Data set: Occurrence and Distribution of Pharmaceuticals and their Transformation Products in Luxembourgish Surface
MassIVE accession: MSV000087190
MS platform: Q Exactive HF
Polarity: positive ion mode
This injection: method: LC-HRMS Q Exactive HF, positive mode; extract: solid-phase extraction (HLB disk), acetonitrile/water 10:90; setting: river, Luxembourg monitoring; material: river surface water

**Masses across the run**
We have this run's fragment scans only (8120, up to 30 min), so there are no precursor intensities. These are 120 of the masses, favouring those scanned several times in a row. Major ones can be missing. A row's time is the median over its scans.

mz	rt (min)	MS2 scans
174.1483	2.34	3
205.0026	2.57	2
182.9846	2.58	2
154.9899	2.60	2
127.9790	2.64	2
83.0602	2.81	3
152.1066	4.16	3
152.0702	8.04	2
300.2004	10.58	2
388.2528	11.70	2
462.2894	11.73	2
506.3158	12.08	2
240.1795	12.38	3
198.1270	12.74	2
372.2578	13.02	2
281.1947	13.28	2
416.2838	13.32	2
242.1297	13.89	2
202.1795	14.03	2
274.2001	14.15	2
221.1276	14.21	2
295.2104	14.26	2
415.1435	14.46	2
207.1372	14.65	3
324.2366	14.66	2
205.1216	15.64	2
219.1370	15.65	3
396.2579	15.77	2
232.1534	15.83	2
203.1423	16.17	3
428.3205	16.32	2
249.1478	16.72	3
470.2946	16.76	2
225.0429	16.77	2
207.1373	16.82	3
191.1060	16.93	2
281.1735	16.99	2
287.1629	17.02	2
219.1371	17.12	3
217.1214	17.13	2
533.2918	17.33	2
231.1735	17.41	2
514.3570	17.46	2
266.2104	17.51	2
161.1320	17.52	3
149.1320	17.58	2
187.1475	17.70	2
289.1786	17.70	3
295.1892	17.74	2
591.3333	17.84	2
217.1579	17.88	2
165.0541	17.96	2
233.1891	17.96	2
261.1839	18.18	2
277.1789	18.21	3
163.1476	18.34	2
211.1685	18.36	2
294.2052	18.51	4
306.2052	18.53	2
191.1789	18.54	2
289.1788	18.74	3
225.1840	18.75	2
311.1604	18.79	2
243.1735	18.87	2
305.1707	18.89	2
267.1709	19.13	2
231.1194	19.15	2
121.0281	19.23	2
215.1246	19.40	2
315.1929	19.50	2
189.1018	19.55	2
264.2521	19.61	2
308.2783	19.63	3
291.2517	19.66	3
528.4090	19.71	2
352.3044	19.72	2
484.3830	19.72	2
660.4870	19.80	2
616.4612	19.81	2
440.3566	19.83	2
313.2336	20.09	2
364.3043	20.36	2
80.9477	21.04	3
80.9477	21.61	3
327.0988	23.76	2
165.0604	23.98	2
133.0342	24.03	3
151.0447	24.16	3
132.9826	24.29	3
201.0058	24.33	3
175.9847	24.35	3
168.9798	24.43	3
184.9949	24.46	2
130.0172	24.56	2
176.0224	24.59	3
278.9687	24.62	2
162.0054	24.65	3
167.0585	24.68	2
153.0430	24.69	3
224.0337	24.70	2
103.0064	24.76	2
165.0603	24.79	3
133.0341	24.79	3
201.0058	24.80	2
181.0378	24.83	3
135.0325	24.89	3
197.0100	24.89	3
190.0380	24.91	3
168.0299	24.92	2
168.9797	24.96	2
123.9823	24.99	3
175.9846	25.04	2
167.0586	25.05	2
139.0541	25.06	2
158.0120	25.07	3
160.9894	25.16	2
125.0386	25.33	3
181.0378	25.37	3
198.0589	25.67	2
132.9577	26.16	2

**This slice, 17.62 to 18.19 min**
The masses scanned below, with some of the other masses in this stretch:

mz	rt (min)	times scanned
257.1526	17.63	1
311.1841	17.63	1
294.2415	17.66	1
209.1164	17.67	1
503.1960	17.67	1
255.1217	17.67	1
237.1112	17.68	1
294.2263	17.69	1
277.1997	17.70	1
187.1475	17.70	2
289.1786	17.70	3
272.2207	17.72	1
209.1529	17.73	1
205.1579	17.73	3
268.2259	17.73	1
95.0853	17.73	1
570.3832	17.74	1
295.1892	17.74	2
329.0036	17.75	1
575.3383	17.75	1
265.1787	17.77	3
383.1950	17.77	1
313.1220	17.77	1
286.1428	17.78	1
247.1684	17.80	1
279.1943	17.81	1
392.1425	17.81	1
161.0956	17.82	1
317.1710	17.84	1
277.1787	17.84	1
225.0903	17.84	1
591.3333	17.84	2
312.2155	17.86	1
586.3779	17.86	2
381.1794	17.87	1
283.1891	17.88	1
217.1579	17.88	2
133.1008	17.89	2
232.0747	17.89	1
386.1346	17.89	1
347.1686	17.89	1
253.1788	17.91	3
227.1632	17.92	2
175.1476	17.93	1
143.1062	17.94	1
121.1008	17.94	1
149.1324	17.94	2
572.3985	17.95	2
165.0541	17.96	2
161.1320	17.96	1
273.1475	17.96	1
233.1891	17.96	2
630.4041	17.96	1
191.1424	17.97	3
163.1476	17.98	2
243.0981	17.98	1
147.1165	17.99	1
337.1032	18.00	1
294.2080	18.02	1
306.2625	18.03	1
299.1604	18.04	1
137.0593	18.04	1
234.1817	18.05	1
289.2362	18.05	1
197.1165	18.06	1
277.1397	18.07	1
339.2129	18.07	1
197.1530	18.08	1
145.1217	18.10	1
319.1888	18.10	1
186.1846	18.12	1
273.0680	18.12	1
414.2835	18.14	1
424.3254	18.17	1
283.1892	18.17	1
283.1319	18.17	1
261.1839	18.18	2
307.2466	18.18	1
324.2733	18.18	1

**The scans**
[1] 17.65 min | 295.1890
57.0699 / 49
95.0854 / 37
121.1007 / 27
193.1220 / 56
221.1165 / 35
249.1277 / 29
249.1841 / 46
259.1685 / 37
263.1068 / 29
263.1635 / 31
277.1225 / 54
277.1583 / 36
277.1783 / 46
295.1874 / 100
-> The ion is C17H27O4+.
Assigned peaks:
- 57.0699 C4H9+
- 95.0854 C7H11+
- 121.1007 C9H13+
- 193.1220 C12H17O2+
- 221.1165 C13H17O3+ (C4H10O lost)
- 249.1841 C16H25O2+ (CH2O2 lost)
- 259.1685 C17H23O2+ (2 H2O lost)
- 263.1635 C16H23O3+ (CH4O lost)
- 277.1783 C17H25O3+ (H2O lost)
- 295.1874 precursor

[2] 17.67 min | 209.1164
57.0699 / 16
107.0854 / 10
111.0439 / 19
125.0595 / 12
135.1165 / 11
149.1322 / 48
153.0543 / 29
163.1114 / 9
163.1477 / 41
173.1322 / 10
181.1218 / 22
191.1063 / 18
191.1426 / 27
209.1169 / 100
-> The ion is C12H17O3+.
Assigned peaks:
- 57.0699 C4H9+
- 107.0854 C8H11+
- 111.0439 C6H7O2+ (C6H10O lost)
- 125.0595 C7H9O2+ (C5H8O lost)
- 135.1165 C10H15+ (C2H2O3 lost)
- 153.0543 C8H9O3+ (C4H8 lost)
- 163.1114 C11H15O+ (CH2O2 lost)
- 181.1218 C11H17O2+ (CO lost)
- 191.1063 C12H15O2+ (H2O lost)
- 209.1169 precursor

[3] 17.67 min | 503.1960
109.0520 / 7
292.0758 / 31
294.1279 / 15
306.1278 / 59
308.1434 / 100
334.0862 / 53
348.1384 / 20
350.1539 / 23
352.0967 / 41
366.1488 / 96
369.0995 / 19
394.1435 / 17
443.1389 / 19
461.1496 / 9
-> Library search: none. Formula candidates: C32H27N2O4+ 0.11.

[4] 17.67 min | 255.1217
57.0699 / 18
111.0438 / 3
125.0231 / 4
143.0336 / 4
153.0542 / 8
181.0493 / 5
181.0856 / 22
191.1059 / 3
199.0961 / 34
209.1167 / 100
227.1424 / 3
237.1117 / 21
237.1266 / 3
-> Ion C13H19O5+, likely [M+H]+ of C13H18O5; structure open.
Assigned peaks:
- 57.0699 C4H9+
- 143.0336 C6H7O4+
- 153.0542 C8H9O3+
- 181.0493 C9H9O4+ (C4H10O lost)
- 181.0856 C10H13O3+ (C3H6O2 lost)
- 199.0961 C10H15O4+ (C3H4O lost)
- 209.1167 C12H17O3+ (CH2O2 lost)
- 237.1117 C13H17O4+ (H2O lost)

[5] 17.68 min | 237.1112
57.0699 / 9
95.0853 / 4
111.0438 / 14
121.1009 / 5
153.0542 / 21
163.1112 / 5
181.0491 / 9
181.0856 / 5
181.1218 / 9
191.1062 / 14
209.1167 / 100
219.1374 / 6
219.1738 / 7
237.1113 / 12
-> Elutes with scan 4, and the two masses fit one molecule, C13H18O5, as [M+H]+ there and [M+H-H2O]+ here. The ion is then C13H17O4+.
Assigned peaks:
- 57.0699 C4H9+
- 95.0853 C7H11+
- 111.0438 C6H7O2+
- 121.1009 C9H13+
- 153.0542 C8H9O3+ (C5H8O lost)
- 163.1112 C11H15O+ (C2H2O3 lost)
- 181.0491 C9H9O4+ (C4H8 lost)
- 181.0856 C10H13O3+ (C3H4O lost)
- 181.1218 C11H17O2+ (C2O2 lost)
- 191.1062 C12H15O2+ (CH2O2 lost)
- 209.1167 C12H17O3+ (CO lost)
- 237.1113 precursor

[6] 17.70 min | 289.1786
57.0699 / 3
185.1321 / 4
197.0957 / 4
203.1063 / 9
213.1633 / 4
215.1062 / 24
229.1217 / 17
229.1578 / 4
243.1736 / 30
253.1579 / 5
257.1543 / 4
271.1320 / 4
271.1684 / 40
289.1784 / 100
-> The ion is C18H25O3+.
Assigned peaks:
- 57.0699 C4H9+
- 185.1321 C14H17+
- 203.1063 C13H15O2+ (C5H10O lost)
- 213.1633 C16H21+ (C2H4O3 lost)
- 215.1062 C14H15O2+ (C4H10O lost)
- 229.1217 C15H17O2+ (C3H8O lost)
- 229.1578 C16H21O+ (C2H4O2 lost)
- 243.1736 C17H23O+ (CH2O2 lost)
- 253.1579 C18H21O+ (2 H2O lost)
- 257.1543 C17H21O2+ (CH4O lost)
- 271.1684 C18H23O2+ (H2O lost)
- 289.1784 precursor

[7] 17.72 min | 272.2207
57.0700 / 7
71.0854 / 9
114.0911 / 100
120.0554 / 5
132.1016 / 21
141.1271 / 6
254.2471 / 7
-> Ion C15H30NO3+, likely [M+H]+ of C15H29NO3; structure open. Likely class: Fatty Acyls.
Assigned peaks:
- 57.0700 C4H9+
- 71.0854 C5H11+
- 114.0911 C6H12NO+
- 132.1016 C6H14NO2+
- 141.1271 C9H17O+
Possible structures for C15H29NO3 [M+H]+ (probability):
- 6-(7-methyloctanoylamino)hexanoic acid, CC(C)CCCCCC(=O)NCCCCCC(=O)O 10%
- not listed 90%

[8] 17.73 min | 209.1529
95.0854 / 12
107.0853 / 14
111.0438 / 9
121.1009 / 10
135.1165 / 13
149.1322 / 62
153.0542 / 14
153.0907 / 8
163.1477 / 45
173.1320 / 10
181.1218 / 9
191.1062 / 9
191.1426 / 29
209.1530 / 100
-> The ion is C13H21O2+.
Assigned peaks:
- 95.0854 C7H11+
- 107.0853 C8H11+
- 111.0438 C6H7O2+ (C7H14 lost)
- 121.1009 C9H13+ (C4H8O2 lost)
- 135.1165 C10H15+ (C3H6O2 lost)
- 149.1322 C11H17+ (C2H4O2 lost)
- 153.0907 C9H13O2+ (C4H8 lost)
- 163.1477 C12H19+ (CH2O2 lost)
- 173.1320 C13H17+ (2 H2O lost)
- 181.1218 C11H17O2+ (C2H4 lost)
- 191.1426 C13H19O+ (H2O lost)
- 209.1530 precursor

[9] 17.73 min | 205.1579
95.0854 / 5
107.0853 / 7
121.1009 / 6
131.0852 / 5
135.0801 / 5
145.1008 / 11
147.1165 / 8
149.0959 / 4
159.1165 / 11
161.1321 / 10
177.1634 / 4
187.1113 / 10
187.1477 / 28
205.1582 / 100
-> Level 3: related to the [M+H-2H2O]+ ion of 5-hydroxyculmorin, CC1(C)C(O)CCC2(C)C3C(O)CC2(C)C(O)C31, with -CH2 (-14.0157 Da). (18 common, 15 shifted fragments) Ion formula C14H21O+. Treat the relationship as a lead only.
Assigned peaks:
- 95.0854 C7H11+
- 107.0853 C8H11+ (C6H10O lost)
- 121.1009 C9H13+ (C5H8O lost)
- 131.0852 C10H11+ (C4H10O lost)
- 135.0801 C9H11O+ (C5H10 lost)
- 145.1008 C11H13+ (C3H8O lost)
- 147.1165 C11H15+ (C3H6O lost)
- 149.0959 C10H13O+ (C4H8 lost)
- 159.1165 C12H15+ (C2H6O lost)
- 161.1321 C12H17+ (C2H4O lost)
- 177.1634 C13H21+ (CO lost)
- 187.1477 C14H19+ (H2O lost)
- 205.1582 precursor

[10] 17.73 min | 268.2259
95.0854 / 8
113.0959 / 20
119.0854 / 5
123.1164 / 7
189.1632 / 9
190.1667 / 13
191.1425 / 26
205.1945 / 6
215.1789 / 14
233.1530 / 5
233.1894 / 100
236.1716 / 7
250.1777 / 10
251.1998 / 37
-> The ion is C16H30NO2+.
Assigned peaks:
- 95.0854 C7H11+
- 113.0959 C7H13O+
- 119.0854 C9H11+
- 123.1164 C9H15+
- 189.1632 C14H21+
- 191.1425 C13H19O+
- 205.1945 C15H25+ (CH5NO2 lost)
- 215.1789 C16H23+ (2 H2O + NH3 lost)
- 233.1894 C16H25O+ (H2O + NH3 lost)
- 251.1998 C16H27O2+ (NH3 lost)

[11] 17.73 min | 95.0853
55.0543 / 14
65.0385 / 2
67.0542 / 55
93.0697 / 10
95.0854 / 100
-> The ion is C7H11+.
Assigned peaks:
- 55.0543 C4H7+ (C3H4 lost)
- 67.0542 C5H7+ (C2H4 lost)
- 95.0854 precursor

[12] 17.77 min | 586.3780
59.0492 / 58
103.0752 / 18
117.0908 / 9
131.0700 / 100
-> Ion C27H56NO12+, likely [M+NH4]+ of C27H52O12; structure open.
Assigned peaks:
- 59.0492 C3H7O+
- 103.0752 C5H11O2+
- 117.0908 C6H13O2+
- 131.0700 C6H11O3+

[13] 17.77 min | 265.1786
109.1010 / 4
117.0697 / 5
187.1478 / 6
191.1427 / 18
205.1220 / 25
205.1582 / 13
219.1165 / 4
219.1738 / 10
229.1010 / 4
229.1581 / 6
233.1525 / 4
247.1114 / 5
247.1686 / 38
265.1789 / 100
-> The ion is C16H25O3+.
Assigned peaks:
- 109.1010 C8H13+
- 117.0697 C9H9+
- 187.1478 C14H19+ (C2H6O3 lost)
- 191.1427 C13H19O+ (C3H6O2 lost)
- 205.1220 C13H17O2+ (C3H8O lost)
- 205.1582 C14H21O+ (C2H4O2 lost)
- 219.1738 C15H23O+ (CH2O2 lost)
- 229.1581 C16H21O+ (2 H2O lost)
- 233.1525 C15H21O2+ (CH4O lost)
- 247.1686 C16H23O2+ (H2O lost)
- 265.1789 precursor

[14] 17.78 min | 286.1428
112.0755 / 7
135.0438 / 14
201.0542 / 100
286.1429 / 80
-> Piperine, C17H19NO3, [M+H]+, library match (level 2). SMILES O=C(C=CC=Cc1ccc2c(c1)OCO2)N1CCCCC1. Class: Alkaloids and derivatives.
Assigned peaks:
- 112.0755 C6H10NO+ (piece *C(=O)N1CCCCC1)
- 135.0438 C8H7O2+
- 201.0542 C12H9O3+ (piece *C(=O)C=CC=Cc1ccc2c(c1)OCO2)
- 286.1429 precursor

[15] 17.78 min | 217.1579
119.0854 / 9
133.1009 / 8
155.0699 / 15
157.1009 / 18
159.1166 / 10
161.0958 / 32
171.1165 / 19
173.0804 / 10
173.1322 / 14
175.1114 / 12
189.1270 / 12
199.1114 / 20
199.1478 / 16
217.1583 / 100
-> The ion is C15H21O+.
Assigned peaks:
- 119.0854 C9H11+ (C6H10O lost)
- 133.1009 C10H13+ (C5H8O lost)
- 157.1009 C12H13+ (C3H8O lost)
- 159.1166 C12H15+ (C3H6O lost)
- 161.0958 C11H13O+ (C4H8 lost)
- 171.1165 C13H15+ (C2H6O lost)
- 173.1322 C13H17+ (C2H4O lost)
- 175.1114 C12H15O+ (C3H6 lost)
- 189.1270 C13H17O+ (C2H4 lost)
- 199.1478 C15H19+ (H2O lost)
- 217.1583 precursor

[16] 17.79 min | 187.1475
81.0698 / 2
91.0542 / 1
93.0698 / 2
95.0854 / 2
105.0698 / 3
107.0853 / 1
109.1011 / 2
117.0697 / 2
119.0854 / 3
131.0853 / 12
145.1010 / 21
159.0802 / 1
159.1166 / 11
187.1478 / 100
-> The ion is C14H19+.
Assigned peaks:
- 81.0698 C6H9+
- 91.0542 C7H7+ (C7H12 lost)
- 93.0698 C7H9+ (C7H10 lost)
- 95.0854 C7H11+ (C7H8 lost)
- 105.0698 C8H9+ (C6H10 lost)
- 107.0853 C8H11+ (C6H8 lost)
- 109.1011 C8H13+ (C6H6 lost)
- 117.0697 C9H9+ (C5H10 lost)
- 119.0854 C9H11+ (C5H8 lost)
- 131.0853 C10H11+ (C4H8 lost)
- 145.1010 C11H13+ (C3H6 lost)
- 159.1166 C12H15+ (C2H4 lost)
- 187.1478 precursor

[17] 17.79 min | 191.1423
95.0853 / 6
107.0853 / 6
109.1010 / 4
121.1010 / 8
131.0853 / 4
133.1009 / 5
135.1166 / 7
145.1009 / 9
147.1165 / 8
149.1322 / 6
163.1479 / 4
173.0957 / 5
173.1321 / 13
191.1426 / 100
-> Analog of b-Caryophyllene oxide (C=C1CCC2OC2(C)CCC2C1CC2(C)C); mass difference -30.0470, -C2H6. 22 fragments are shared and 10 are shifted. Ion C13H19O+, neutral C13H18O. Treat the relationship as a lead only.
Assigned peaks:
- 95.0853 C7H11+ (C6H8O lost)
- 107.0853 C8H11+ (C5H8O lost)
- 109.1010 C8H13+ (C5H6O lost)
- 121.1010 C9H13+ (C4H6O lost)
- 131.0853 C10H11+ (C3H8O lost)
- 133.1009 C10H13+ (C3H6O lost)
- 135.1166 C10H15+ (C3H4O lost)
- 145.1009 C11H13+ (C2H6O lost)
- 147.1165 C11H15+ (C2H4O lost)
- 149.1322 C11H17+ (C2H2O lost)
- 163.1479 C12H19+ (CO lost)
- 173.1321 C13H17+ (H2O lost)
- 191.1426 precursor

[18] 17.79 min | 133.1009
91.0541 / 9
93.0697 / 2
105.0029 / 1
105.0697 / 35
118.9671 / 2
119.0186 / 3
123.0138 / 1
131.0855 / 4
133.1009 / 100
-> The ion is C10H13+.
Assigned peaks:
- 91.0541 C7H7+ (C3H6 lost)
- 93.0697 C7H9+ (C3H4 lost)
- 105.0697 C8H9+ (C2H4 lost)
- 133.1009 precursor

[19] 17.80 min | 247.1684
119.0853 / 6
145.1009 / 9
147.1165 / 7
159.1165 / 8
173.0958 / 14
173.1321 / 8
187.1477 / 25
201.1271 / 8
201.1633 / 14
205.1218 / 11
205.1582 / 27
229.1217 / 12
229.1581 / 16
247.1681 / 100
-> The ion is C16H23O2+.
Assigned peaks:
- 119.0853 C9H11+
- 145.1009 C11H13+
- 147.1165 C11H15+
- 159.1165 C12H15+ (C4H8O2 lost)
- 173.0958 C12H13O+ (C4H10O lost)
- 173.1321 C13H17+ (C3H6O2 lost)
- 187.1477 C14H19+ (C2H4O2 lost)
- 201.1271 C14H17O+ (C2H6O lost)
- 201.1633 C15H21+ (CH2O2 lost)
- 205.1218 C13H17O2+ (C3H6 lost)
- 205.1582 C14H21O+ (C2H2O lost)
- 229.1581 C16H21O+ (H2O lost)
- 247.1681 precursor

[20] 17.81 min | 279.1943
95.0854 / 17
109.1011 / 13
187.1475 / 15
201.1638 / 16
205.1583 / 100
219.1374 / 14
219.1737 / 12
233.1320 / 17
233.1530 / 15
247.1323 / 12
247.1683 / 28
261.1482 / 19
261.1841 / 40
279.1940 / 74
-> The ion is C17H27O3+.
Assigned peaks:
- 95.0854 C7H11+
- 109.1011 C8H13+
- 187.1475 C14H19+ (C3H8O3 lost)
- 201.1638 C15H21+ (C2H6O3 lost)
- 205.1583 C14H21O+ (C3H6O2 lost)
- 219.1374 C14H19O2+ (C3H8O lost)
- 219.1737 C15H23O+ (C2H4O2 lost)
- 233.1530 C15H21O2+ (C2H6O lost)
- 247.1683 C16H23O2+ (CH4O lost)
- 261.1841 C17H25O2+ (H2O lost)
- 279.1940 precursor

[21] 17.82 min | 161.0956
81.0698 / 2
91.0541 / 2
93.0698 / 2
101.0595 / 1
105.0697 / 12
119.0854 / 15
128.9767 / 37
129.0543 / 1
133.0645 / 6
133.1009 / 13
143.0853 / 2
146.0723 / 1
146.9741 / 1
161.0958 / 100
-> The ion is C11H13O+.
Assigned peaks:
- 81.0698 C6H9+ (C5H4O lost)
- 91.0541 C7H7+ (C4H6O lost)
- 93.0698 C7H9+ (C4H4O lost)
- 105.0697 C8H9+ (C3H4O lost)
- 119.0854 C9H11+ (C2H2O lost)
- 133.0645 C9H9O+ (C2H4 lost)
- 133.1009 C10H13+ (CO lost)
- 143.0853 C11H11+ (H2O lost)
- 161.0958 precursor

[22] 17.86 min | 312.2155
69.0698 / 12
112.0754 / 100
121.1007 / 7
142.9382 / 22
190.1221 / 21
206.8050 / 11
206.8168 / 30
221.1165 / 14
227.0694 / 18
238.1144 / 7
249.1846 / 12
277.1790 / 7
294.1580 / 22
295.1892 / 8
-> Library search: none. Formula: undetermined. Small ions: 121.1007 C9H13+, 69.0698 C5H9+.

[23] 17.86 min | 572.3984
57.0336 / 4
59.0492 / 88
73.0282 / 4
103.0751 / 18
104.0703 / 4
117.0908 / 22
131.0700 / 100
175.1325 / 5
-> Ion C27H58NO11+, likely [M+NH4]+ of C27H54O11; structure open.
Assigned peaks:
- 59.0492 C3H7O+
- 73.0282 C3H5O2+
- 103.0751 C5H11O2+
- 117.0908 C6H13O2+
- 131.0700 C6H11O3+
- 175.1325 C9H19O3+
Possible structures for C27H54O11 [M+NH4]+ (probability):
- CC(O)COC(C)COC(C)COC(C)COC(C)COC(C)COC(C)COC(C)COC(C)C(=O)O (in silico) 10%
- CC(O)COC(C)COC(C)COC(C)C(=O)OC(C)COC(C)COC(C)COC(C)COC(C)CO 8%
- CC(O)COC(C)COC(C)COC(C)COC(C)COC(C)COC(C)COC(C)COCCC(=O)O 7%
- not listed 75%

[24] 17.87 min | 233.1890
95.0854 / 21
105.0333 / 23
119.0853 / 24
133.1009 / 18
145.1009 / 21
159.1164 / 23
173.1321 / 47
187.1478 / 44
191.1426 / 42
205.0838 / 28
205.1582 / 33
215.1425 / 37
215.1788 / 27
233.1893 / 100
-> The ion is C16H25O+.
Assigned peaks:
- 95.0854 C7H11+
- 105.0333 C7H5O+
- 119.0853 C9H11+
- 133.1009 C10H13+
- 145.1009 C11H13+ (C5H12O lost)
- 159.1164 C12H15+ (C4H10O lost)
- 173.1321 C13H17+ (C3H8O lost)
- 187.1478 C14H19+ (C2H6O lost)
- 191.1426 C13H19O+ (C3H6 lost)
- 205.1582 C14H21O+ (C2H4 lost)
- 215.1788 C16H23+ (H2O lost)
- 233.1893 precursor

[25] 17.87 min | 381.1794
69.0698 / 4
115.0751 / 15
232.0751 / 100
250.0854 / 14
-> Ion C22H25N2O4+, likely [M+NH4]+ of C22H21NO4; structure open. Likely class: Benzene and substituted derivatives.
Assigned peaks:
- 69.0698 C5H9+
- 115.0751 C6H11O2+
- 232.0751 C16H10NO+
- 250.0854 C16H12NO2+
Possible structures for C22H21NO4 [M+NH4]+ (probability):
- CCC(COC(=O)C(C#N)=C(c1ccccc1)c1ccccc1)CC(=O)O 35%
- N#CC(C(=O)OCCCCCC(=O)O)=C(c1ccccc1)c1ccccc1 (in silico) 13%
- not listed 52%

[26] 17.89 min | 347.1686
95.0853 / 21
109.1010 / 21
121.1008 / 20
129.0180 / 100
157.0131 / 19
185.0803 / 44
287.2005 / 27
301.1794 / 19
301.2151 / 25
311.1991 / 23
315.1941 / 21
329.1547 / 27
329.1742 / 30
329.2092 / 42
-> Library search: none. Formula: undetermined. Small ions: 121.1008 C9H13+, 109.1010 C8H13+, 95.0853 C7H11+.

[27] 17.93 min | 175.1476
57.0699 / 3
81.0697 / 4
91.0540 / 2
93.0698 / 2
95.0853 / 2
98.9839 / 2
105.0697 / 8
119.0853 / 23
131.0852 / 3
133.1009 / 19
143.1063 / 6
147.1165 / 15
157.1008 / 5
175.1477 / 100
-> The ion is C13H19+.
Assigned peaks:
- 57.0699 C4H9+
- 81.0697 C6H9+ (C7H10 lost)
- 91.0540 C7H7+ (C6H12 lost)
- 93.0698 C7H9+ (C6H10 lost)
- 95.0853 C7H11+ (C6H8 lost)
- 105.0697 C8H9+ (C5H10 lost)
- 119.0853 C9H11+ (C4H8 lost)
- 131.0852 C10H11+ (C3H8 lost)
- 133.1009 C10H13+ (C3H6 lost)
- 147.1165 C11H15+ (C2H4 lost)
- 175.1477 precursor
Possible structures for C13H20O [M+H-H2O]+ (probability):
- 2,5,5-trimethyl-1,3,6,7-tetrahydronaphthalen-2-ol, CC1(O)CC=C2C(=CCCC2(C)C)C1 12%
- CC1=CC2=CC(O)CC(C)(C)C2CC1 (in silico) 3%
- not listed 85%

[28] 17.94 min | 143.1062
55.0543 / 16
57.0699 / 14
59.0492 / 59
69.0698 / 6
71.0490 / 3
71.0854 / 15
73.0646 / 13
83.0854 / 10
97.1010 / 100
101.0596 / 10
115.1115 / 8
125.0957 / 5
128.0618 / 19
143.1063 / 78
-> The ion is C8H15O2+.
Assigned peaks:
- 55.0543 C4H7+ (C4H8O2 lost)
- 57.0699 C4H9+ (C4H6O2 lost)
- 59.0492 C3H7O+ (C5H8O lost)
- 69.0698 C5H9+ (C3H6O2 lost)
- 71.0854 C5H11+ (C3H4O2 lost)
- 73.0646 C4H9O+ (C4H6O lost)
- 83.0854 C6H11+ (C2H4O2 lost)
- 97.1010 C7H13+ (CH2O2 lost)
- 101.0596 C5H9O2+ (C3H6 lost)
- 115.1115 C7H15O+ (CO lost)
- 125.0957 C8H13O+ (H2O lost)
- 143.1063 precursor

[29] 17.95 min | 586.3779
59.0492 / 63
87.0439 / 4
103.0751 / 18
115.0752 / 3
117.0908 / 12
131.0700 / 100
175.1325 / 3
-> Ion C27H56NO12+, likely [M+NH4]+ of C27H52O12; structure open.
Assigned peaks:
- 59.0492 C3H7O+
- 87.0439 C4H7O2+
- 103.0751 C5H11O2+
- 117.0908 C6H13O2+
- 131.0700 C6H11O3+

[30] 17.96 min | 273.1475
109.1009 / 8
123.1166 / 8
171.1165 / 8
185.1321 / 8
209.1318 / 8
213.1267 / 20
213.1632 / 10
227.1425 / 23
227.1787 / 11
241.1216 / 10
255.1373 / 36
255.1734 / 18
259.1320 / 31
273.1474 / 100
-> The ion is C17H21O3+.
Assigned peaks:
- 109.1009 C8H13+
- 123.1166 C9H15+
- 171.1165 C13H15+
- 185.1321 C14H17+ (C3H4O3 lost)
- 209.1318 C16H17+ (CH2O2 + H2O lost)
- 213.1267 C15H17O+ (C2H4O2 lost)
- 227.1425 C16H19O+ (CH2O2 lost)
- 241.1216 C16H17O2+ (CH4O lost)
- 255.1373 C17H19O2+ (H2O lost)
- 259.1320 C16H19O3+ (CH2 lost)
- 273.1474 precursor

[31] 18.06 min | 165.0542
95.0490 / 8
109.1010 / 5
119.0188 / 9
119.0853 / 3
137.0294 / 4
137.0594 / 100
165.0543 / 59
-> The ion is C9H9O3+.
Assigned peaks:
- 95.0490 C6H7O+ (C3H2O2 lost)
- 137.0594 C8H9O2+ (CO lost)
- 165.0543 precursor

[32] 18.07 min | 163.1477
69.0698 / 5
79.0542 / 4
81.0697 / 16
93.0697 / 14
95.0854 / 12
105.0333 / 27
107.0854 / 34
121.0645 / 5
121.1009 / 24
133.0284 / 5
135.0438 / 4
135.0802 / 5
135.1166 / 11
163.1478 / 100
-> The ion is C12H19+.
Assigned peaks:
- 69.0698 C5H9+ (C7H10 lost)
- 79.0542 C6H7+ (C6H12 lost)
- 81.0697 C6H9+ (C6H10 lost)
- 93.0697 C7H9+ (C5H10 lost)
- 95.0854 C7H11+ (C5H8 lost)
- 107.0854 C8H11+ (C4H8 lost)
- 121.1009 C9H13+ (C3H6 lost)
- 135.1166 C10H15+ (C2H4 lost)
- 163.1478 precursor

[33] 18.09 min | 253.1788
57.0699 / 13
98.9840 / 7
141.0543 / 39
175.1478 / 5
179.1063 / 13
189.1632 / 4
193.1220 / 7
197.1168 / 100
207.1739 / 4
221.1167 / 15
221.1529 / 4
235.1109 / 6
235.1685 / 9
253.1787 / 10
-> Ion C15H25O3+, likely [M+H]+ of C15H24O3; structure open.
Assigned peaks:
- 57.0699 C4H9+
- 141.0543 C7H9O3+
- 175.1478 C13H19+ (C2H6O3 lost)
- 179.1063 C11H15O2+ (C4H10O lost)
- 193.1220 C12H17O2+ (C3H8O lost)
- 197.1168 C11H17O3+ (C4H8 lost)
- 221.1529 C14H21O2+ (CH4O lost)
- 235.1685 C15H23O2+ (H2O lost)
- 253.1787 precursor

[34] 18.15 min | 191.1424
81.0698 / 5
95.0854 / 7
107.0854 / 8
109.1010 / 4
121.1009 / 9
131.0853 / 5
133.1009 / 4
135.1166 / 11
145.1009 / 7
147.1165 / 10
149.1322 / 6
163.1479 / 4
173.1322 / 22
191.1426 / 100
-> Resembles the [M+H-2H2O]+ spectrum of Dihydrojasmonic Acid (CCCCCC1C(=O)CCC1CC(=O)O, m/z 177.1274); the precursor differs by +CH2. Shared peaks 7, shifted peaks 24. That gives C13H19O+. Likely change: one more CH2 (methylated form or homolog). Treat the relationship as a lead only.
Assigned peaks:
- 81.0698 C6H9+
- 95.0854 C7H11+ (C6H8O lost)
- 107.0854 C8H11+ (C5H8O lost)
- 109.1010 C8H13+ (C5H6O lost)
- 121.1009 C9H13+ (C4H6O lost)
- 131.0853 C10H11+ (C3H8O lost)
- 133.1009 C10H13+ (C3H6O lost)
- 135.1166 C10H15+ (C3H4O lost)
- 145.1009 C11H13+ (C2H6O lost)
- 147.1165 C11H15+ (C2H4O lost)
- 149.1322 C11H17+ (C2H2O lost)
- 163.1479 C12H19+ (CO lost)
- 173.1322 C13H17+ (H2O lost)
- 191.1426 precursor

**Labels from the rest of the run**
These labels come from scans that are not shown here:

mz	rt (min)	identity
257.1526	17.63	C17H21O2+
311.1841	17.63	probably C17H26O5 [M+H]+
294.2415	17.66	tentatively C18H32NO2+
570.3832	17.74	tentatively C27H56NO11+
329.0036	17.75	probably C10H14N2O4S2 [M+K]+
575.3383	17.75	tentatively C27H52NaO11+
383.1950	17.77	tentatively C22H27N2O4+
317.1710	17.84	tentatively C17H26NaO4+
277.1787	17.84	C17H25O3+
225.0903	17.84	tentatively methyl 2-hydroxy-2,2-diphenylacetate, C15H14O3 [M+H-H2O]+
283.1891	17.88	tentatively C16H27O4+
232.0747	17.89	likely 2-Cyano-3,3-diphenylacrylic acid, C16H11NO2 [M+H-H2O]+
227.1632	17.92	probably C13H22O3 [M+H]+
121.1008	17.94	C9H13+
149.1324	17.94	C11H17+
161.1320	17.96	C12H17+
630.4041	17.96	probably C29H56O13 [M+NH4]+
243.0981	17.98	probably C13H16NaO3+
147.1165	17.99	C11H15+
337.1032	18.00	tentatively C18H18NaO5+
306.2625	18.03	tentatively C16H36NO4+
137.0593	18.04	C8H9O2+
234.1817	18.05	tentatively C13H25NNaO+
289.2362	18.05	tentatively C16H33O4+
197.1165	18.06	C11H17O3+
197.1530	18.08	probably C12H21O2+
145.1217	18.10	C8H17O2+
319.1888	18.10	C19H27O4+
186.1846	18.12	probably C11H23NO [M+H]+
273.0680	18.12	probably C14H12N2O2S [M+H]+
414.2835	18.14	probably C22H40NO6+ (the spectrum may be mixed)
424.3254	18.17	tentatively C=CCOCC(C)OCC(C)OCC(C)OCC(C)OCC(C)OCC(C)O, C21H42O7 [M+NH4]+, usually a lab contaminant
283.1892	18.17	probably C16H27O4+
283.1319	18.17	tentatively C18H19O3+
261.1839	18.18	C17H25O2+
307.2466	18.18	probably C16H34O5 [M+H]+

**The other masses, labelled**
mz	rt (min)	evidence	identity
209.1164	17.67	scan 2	C12H17O3+
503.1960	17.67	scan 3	not assigned
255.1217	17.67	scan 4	probably C13H18O5 [M+H]+
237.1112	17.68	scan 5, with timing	probably [M+H-H2O]+ of the molecule that gives 255.1217 (C13H18O5)
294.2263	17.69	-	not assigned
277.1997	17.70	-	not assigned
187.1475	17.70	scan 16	C14H19+
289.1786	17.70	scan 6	C18H25O3+
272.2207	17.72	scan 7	probably C15H29NO3 [M+H]+
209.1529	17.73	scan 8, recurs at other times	C13H21O2+ (perhaps background, or a peak's tail)
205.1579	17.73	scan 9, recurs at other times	C14H21O+ (perhaps background, or a peak's tail)
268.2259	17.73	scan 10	C16H30NO2+
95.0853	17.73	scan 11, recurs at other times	C7H11+ (perhaps background, or a peak's tail)
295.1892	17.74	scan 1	C17H27O4+
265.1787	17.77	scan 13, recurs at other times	C16H25O3+ (perhaps background, or a peak's tail)
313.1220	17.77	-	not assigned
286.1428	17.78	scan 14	putatively Piperine, C17H19NO3 [M+H]+
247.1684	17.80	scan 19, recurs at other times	C16H23O2+ (perhaps background, or a peak's tail)
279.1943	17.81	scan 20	C17H27O3+
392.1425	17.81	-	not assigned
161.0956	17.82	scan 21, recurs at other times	C11H13O+ (perhaps background, or a peak's tail)
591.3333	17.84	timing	probably [M+Na]+ of the molecule that gives 586.3779 (C27H52O12)
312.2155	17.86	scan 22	not assigned
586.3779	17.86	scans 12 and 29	probably C27H52O12 [M+NH4]+
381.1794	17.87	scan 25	probably C22H21NO4 [M+NH4]+
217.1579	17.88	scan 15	C15H21O+
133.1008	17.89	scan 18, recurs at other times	C10H13+ (perhaps background, or a peak's tail)
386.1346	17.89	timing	probably [M+Na]+ of the molecule that gives 381.1794 (C22H21NO4)
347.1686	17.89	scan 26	not assigned
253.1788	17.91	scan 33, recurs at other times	probably C15H24O3 [M+H]+ (perhaps background, or a peak's tail)
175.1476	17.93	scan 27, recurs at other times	C13H19+ (perhaps background, or a peak's tail)
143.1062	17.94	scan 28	C8H15O2+
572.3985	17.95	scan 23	probably C27H54O11 [M+NH4]+
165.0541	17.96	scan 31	C9H9O3+
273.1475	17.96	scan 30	C17H21O3+
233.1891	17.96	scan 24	C16H25O+
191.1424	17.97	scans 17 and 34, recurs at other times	C13H19O+ (perhaps background, or a peak's tail)
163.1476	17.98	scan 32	C12H19+
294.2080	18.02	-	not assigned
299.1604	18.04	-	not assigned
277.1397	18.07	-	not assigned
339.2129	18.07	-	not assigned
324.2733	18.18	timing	probably [M+NH4]+ of the molecule that gives 307.2466 (C16H34O5)

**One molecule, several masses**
- At 17.67 min, 2 masses probably come from one molecule, C13H18O5: 255.1217 [M+H]+ and 237.1112 [M+H-H2O]+.
- At 17.86 min, 2 masses probably come from one molecule, C27H52O12: 586.3779 [M+NH4]+ and 591.3333 [M+Na]+.
- At 17.87 min, 2 masses probably come from one molecule, C22H21NO4: 381.1794 [M+NH4]+ and 386.1346 [M+Na]+.
- At 18.18 min, 2 masses probably come from one molecule, C16H34O5: 307.2466 [M+H]+ and 324.2733 [M+NH4]+.